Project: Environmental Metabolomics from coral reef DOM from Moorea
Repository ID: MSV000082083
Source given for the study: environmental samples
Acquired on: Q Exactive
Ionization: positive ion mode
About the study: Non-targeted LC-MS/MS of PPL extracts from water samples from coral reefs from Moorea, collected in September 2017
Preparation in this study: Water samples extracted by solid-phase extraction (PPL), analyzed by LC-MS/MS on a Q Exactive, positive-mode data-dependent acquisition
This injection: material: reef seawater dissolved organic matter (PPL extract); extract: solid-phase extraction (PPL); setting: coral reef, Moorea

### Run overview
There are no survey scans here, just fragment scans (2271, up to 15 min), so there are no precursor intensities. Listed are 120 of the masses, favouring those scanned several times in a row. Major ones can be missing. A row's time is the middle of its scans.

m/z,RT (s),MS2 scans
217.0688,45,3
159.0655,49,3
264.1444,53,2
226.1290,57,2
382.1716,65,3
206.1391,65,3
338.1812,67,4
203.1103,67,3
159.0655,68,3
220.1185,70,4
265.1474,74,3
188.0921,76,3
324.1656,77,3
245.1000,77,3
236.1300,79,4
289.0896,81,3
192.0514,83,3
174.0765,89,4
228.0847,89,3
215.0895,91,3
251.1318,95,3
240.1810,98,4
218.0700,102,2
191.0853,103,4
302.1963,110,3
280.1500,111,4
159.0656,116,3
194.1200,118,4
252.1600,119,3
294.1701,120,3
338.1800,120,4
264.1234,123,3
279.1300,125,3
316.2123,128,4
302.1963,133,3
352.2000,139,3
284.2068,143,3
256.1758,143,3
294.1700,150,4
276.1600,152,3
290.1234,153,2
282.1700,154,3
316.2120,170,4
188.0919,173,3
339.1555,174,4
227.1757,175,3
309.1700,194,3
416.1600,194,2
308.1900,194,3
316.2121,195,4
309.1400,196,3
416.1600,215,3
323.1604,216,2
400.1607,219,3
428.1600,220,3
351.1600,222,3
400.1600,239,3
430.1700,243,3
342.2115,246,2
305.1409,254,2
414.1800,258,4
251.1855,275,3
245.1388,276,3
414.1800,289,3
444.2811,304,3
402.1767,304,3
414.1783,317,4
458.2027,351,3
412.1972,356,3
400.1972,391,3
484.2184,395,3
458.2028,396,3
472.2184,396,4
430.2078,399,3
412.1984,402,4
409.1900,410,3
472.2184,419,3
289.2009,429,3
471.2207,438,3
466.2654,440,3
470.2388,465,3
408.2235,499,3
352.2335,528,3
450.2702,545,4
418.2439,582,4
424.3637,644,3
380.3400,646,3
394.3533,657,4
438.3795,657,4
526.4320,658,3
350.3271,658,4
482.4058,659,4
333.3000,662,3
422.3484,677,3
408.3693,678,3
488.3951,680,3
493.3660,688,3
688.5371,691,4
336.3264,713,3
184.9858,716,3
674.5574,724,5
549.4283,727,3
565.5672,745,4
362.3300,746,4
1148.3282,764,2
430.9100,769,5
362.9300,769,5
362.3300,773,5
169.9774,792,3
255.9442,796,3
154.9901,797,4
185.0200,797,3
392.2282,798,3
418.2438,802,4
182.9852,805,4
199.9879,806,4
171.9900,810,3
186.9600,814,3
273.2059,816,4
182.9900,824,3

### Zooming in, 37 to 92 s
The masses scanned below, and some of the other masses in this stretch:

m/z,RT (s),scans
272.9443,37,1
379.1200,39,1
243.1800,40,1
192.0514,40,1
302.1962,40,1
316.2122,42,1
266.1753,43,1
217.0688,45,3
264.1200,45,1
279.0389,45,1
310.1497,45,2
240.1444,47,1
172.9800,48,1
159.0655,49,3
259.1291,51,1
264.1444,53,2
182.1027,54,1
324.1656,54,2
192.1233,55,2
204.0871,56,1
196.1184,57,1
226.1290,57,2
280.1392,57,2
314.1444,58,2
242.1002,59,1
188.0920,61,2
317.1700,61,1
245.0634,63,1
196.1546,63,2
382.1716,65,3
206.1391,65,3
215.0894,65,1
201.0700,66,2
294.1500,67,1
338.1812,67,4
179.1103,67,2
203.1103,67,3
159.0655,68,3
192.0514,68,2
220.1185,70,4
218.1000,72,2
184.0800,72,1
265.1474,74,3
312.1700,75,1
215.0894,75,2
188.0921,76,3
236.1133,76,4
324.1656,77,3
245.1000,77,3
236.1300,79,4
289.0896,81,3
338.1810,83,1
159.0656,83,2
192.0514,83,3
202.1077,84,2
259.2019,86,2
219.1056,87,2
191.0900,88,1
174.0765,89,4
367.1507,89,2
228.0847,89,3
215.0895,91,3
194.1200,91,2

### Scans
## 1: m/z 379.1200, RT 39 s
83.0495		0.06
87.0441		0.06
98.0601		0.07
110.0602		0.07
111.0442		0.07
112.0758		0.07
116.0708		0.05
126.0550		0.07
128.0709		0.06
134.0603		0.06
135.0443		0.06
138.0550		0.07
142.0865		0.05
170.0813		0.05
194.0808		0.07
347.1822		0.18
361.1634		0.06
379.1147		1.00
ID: Small ions: 138.0550 C7H8NO2+, 126.0550 C6H8NO2+, 112.0758 C6H10NO+, 110.0602 C6H8NO+, 98.0601 C5H8NO+.

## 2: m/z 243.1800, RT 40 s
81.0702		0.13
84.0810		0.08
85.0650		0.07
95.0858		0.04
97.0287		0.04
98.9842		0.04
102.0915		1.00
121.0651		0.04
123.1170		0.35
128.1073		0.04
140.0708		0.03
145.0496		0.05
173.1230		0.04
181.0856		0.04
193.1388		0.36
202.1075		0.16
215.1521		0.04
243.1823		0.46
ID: Small ions: 102.0915 C5H12NO+, 84.0810 C5H10N+, 81.0702 C6H9+.

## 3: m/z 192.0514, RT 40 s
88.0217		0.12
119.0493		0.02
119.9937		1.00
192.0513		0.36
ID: C7H14NOS2+; most likely C7H13NOS2 as [M+H]+. No structure assigned. This scan alone may not settle the call.

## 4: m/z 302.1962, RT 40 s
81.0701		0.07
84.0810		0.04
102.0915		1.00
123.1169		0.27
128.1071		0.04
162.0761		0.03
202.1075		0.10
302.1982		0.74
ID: Tentatively CC1(C)CC(OC(=O)CCC(=O)O)CC(C)(C)N1CCO or a related isomer (C15H27NO5, [M+H]+).

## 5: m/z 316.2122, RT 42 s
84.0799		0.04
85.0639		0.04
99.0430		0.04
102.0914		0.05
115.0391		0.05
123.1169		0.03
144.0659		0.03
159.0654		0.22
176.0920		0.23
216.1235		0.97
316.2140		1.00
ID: Tentatively COC(=O)CCC(=O)OCCN1C(C)(C)CC(O)CC1(C)C (C16H29NO5, [M+H]+).
Ranked candidates for C16H29NO5 [M+H]+:
  0.66 COC(=O)CCC(=O)OCCN1C(C)(C)CC(O)CC1(C)C
  0.06 C=C(CC(=O)OC)OOCCN1C(C)(C)CC(O)CC1(C)C
  0.03 COC(=O)CCC(=O)OCCN1C(C)(C)CCC(O)C1(C)C
  0.25 not listed

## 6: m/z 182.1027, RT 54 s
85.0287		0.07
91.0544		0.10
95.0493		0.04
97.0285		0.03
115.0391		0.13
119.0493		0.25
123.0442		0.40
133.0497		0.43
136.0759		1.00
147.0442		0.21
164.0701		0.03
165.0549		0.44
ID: C6H16NO5+; most likely C6H12O5 as [M+NH4]+. No structure assigned. Much of the strong signal is not assigned to this ion.

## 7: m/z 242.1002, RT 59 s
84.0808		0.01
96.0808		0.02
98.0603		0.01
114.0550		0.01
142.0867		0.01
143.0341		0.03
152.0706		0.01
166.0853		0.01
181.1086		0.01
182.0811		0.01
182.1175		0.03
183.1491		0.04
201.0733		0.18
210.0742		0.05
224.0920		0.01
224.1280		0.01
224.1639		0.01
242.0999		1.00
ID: Precursor loses CH4O to 210.0742. C9H17NNaO5+; most likely C9H17NO5 as [M+Na]+. No structure assigned.

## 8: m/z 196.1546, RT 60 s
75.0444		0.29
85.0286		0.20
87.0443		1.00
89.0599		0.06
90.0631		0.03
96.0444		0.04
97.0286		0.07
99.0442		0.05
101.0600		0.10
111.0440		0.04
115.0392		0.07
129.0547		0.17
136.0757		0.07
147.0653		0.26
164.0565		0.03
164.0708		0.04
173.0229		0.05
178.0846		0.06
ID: C8H22NO4+; most likely C8H18O4 as [M+NH4]+. No structure assigned.

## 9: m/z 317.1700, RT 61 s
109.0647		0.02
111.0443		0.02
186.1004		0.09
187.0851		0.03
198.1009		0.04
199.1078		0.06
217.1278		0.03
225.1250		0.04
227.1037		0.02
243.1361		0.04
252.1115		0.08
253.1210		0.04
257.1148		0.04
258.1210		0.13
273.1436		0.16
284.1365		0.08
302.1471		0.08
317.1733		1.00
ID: Small ions: 111.0443 C6H7O2+, 109.0647 C7H9O+.

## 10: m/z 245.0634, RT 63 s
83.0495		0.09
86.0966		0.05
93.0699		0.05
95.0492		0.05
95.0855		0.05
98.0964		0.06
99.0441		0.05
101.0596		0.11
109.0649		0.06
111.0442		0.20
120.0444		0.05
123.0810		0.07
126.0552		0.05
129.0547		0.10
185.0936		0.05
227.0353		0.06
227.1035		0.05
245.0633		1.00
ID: Small ions: 129.0547 C6H9O3+, 101.0596 C5H9O2+, 99.0441 C5H7O2+, 95.0492 C6H7O+, 83.0495 C5H7O+.

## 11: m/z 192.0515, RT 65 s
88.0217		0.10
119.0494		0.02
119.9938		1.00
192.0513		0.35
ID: C7H14NOS2+; most likely C7H13NOS2 as [M+H]+. No structure assigned. This scan alone may not settle the call.

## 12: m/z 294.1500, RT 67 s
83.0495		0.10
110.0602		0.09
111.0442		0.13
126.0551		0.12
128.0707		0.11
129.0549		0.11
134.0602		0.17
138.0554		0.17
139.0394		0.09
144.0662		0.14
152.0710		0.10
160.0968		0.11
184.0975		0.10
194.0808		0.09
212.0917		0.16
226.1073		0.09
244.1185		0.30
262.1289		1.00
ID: Small ions: 160.0968 C7H14NO3+, 144.0662 C6H10NO3+, 138.0554 C7H8NO2+, 129.0549 C6H9O3+, 111.0442 C6H7O2+.

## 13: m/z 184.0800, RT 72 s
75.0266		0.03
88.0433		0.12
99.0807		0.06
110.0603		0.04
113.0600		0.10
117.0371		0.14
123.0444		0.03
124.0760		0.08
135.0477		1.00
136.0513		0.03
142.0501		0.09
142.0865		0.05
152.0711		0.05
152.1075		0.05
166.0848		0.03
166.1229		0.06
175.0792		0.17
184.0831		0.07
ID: Small ions: 124.0760 C7H10NO+, 99.0807 C6H11O+.

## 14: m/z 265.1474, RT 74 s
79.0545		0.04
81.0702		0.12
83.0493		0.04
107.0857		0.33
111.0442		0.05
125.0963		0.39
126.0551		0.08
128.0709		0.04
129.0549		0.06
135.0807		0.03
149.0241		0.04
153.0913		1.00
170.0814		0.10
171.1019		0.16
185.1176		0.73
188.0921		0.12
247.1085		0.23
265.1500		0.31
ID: Best ion formula, uncertain: C11H22NO6+. What was isolated is the M+1 isotope of that ion.

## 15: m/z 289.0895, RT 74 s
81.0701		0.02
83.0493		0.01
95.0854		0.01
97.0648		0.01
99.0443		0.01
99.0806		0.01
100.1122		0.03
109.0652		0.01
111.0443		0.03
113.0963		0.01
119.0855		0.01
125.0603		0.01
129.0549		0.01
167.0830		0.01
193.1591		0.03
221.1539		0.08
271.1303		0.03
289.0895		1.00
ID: Best ion formula, uncertain: C10H18NaO8+. This ion alone may not settle the call.

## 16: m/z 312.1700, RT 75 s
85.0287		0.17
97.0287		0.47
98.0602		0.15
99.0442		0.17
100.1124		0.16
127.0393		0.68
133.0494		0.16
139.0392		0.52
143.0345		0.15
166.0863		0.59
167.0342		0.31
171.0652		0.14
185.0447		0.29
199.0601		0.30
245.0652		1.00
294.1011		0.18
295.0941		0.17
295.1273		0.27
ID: Small ions: 133.0494 C5H9O4+, 100.1124 C6H14N+, 99.0442 C5H7O2+, 97.0287 C5H5O2+, 85.0287 C4H5O2+.

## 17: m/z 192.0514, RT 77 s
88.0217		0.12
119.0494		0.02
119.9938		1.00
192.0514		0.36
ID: C7H14NOS2+; most likely C7H13NOS2 as [M+H]+. No structure assigned. This scan alone may not settle the call.

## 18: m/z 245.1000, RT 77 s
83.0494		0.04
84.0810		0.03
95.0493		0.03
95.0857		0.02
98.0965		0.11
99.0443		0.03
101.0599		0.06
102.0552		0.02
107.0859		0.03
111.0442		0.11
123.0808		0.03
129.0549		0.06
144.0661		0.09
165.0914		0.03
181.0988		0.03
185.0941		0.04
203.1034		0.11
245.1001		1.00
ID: Small ions: 101.0599 C5H9O2+, 98.0965 C6H12N+, 95.0493 C6H7O+, 84.0810 C5H10N+, 83.0494 C5H7O+. Often a marker: 84.0810 (lysine or pipecolate immonium); isomers are possible.

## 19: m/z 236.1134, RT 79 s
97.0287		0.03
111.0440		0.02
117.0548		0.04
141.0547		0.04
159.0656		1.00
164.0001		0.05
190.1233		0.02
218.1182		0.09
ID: [M+NH4]+ of C9H14O6, probably triacetin, CC(=O)OCC(COC(C)=O)OC(C)=O.
Ranked candidates for C9H14O6 [M+NH4]+:
  0.80 triacetin, CC(=O)OCC(COC(C)=O)OC(C)=O
  0.04 1,1-diacetyloxypropan-2-yl acetate, CC(=O)OC(C)C(OC(C)=O)OC(C)=O
  0.16 not listed

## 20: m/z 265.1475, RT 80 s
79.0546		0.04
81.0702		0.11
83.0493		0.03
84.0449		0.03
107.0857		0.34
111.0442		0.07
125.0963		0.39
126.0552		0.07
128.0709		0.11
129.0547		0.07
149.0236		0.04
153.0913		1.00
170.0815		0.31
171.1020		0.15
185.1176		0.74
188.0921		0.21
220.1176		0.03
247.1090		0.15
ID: Small ions: 107.0857 C8H11+, 81.0702 C6H9+.

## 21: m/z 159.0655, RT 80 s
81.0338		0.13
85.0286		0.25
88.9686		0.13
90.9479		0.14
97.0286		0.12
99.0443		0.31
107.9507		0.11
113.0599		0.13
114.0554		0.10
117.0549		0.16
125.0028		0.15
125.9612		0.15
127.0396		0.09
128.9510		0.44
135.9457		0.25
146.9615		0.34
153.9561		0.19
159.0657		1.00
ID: Precursor loses CH4O to 127.0396, C2H2O to 117.0549, CH2O2 to 113.0599, C2H4O2 to 99.0443. Ion formula C7H11O4+; adduct and structure open. May be an in-source fragment.

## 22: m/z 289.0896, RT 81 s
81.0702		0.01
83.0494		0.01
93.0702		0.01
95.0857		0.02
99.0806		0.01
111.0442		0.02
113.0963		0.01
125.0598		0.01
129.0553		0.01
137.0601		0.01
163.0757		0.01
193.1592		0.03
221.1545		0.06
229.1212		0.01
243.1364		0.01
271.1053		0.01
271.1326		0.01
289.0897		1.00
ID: Best ion formula, uncertain: C10H18NaO8+. This ion alone may not settle the call.

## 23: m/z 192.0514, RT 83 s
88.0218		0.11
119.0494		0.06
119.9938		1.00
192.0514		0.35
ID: C7H14NOS2+; most likely C7H13NOS2 as [M+H]+. No structure assigned. This scan alone may not settle the call.

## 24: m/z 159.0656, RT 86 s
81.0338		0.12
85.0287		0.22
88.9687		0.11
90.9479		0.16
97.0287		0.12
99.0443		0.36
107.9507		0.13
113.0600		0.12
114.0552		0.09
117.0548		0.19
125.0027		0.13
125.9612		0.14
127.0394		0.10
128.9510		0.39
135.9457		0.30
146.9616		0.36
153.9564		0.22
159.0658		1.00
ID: Precursor loses CH4O to 127.0394, C2H2O to 117.0548, CH2O2 to 113.0600, C2H4O2 to 99.0443. C7H11O4+; most likely C7H10O4 as [M+H]+. No structure assigned.

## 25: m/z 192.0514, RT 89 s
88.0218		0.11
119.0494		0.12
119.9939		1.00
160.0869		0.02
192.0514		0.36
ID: C7H14NOS2+; most likely C7H13NOS2 as [M+H]+. No structure assigned. This scan alone may not settle the call.

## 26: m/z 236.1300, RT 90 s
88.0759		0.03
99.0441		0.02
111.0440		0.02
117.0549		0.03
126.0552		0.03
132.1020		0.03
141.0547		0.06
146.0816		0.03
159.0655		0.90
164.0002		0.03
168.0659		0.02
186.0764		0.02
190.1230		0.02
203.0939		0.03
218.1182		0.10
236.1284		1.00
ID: C13H18NO3+; most likely C13H17NO3 as [M+H]+. No structure assigned.

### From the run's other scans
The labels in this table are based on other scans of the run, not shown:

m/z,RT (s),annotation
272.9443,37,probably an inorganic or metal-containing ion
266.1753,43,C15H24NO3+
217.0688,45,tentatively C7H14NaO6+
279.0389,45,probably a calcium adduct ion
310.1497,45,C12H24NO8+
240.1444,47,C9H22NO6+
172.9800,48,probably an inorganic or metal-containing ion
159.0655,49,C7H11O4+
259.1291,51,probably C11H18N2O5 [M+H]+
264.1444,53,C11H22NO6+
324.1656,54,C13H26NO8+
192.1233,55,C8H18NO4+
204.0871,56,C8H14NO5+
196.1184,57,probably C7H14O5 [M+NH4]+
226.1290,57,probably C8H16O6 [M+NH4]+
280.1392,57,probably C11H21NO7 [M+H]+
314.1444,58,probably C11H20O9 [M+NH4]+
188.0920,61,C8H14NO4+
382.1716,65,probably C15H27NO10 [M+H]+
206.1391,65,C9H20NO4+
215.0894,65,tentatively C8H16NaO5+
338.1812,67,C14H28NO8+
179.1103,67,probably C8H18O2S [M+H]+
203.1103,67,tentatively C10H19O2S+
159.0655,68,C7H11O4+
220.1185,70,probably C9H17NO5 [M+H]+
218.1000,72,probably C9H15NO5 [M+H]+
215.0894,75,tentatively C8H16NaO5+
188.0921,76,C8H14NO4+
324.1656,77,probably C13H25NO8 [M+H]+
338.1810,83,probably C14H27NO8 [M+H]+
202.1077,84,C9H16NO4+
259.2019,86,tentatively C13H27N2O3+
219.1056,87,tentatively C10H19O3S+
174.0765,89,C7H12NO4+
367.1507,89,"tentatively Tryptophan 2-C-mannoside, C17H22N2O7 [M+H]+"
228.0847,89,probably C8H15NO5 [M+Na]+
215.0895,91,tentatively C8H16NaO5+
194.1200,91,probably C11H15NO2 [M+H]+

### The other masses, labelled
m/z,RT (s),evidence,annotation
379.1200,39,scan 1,unlabelled
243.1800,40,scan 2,unlabelled
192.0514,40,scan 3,probably C7H13NOS2 [M+H]+
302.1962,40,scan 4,"tentatively CC1(C)CC(OC(=O)CCC(=O)O)CC(C)(C)N1CCO or an isomer, C15H27NO5 [M+H]+, usually a lab contaminant"
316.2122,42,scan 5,"tentatively COC(=O)CCC(=O)OCCN1C(C)(C)CC(O)CC1(C)C, C16H29NO5 [M+H]+, usually a lab contaminant"
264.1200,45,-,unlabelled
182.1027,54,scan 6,probably C6H12O5 [M+NH4]+ (the spectrum may be mixed)
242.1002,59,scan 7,probably C9H17NO5 [M+Na]+
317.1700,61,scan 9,unlabelled
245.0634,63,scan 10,unlabelled
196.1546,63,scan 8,probably C8H18O4 [M+NH4]+
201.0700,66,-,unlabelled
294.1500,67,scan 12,unlabelled
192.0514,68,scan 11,probably C7H13NOS2 [M+H]+
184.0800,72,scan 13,unlabelled
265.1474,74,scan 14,perhaps an isotope peak of C11H22NO6+
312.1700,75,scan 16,unlabelled
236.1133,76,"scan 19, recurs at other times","likely triacetin, C9H14O6 [M+NH4]+ (perhaps background, or a peak's tail)"
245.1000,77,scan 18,unlabelled
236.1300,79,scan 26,probably C13H17NO3 [M+H]+
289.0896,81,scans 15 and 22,tentatively C10H18NaO8+
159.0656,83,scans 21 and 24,probably C7H10O4 [M+H]+
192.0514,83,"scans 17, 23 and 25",probably C7H13NOS2 [M+H]+
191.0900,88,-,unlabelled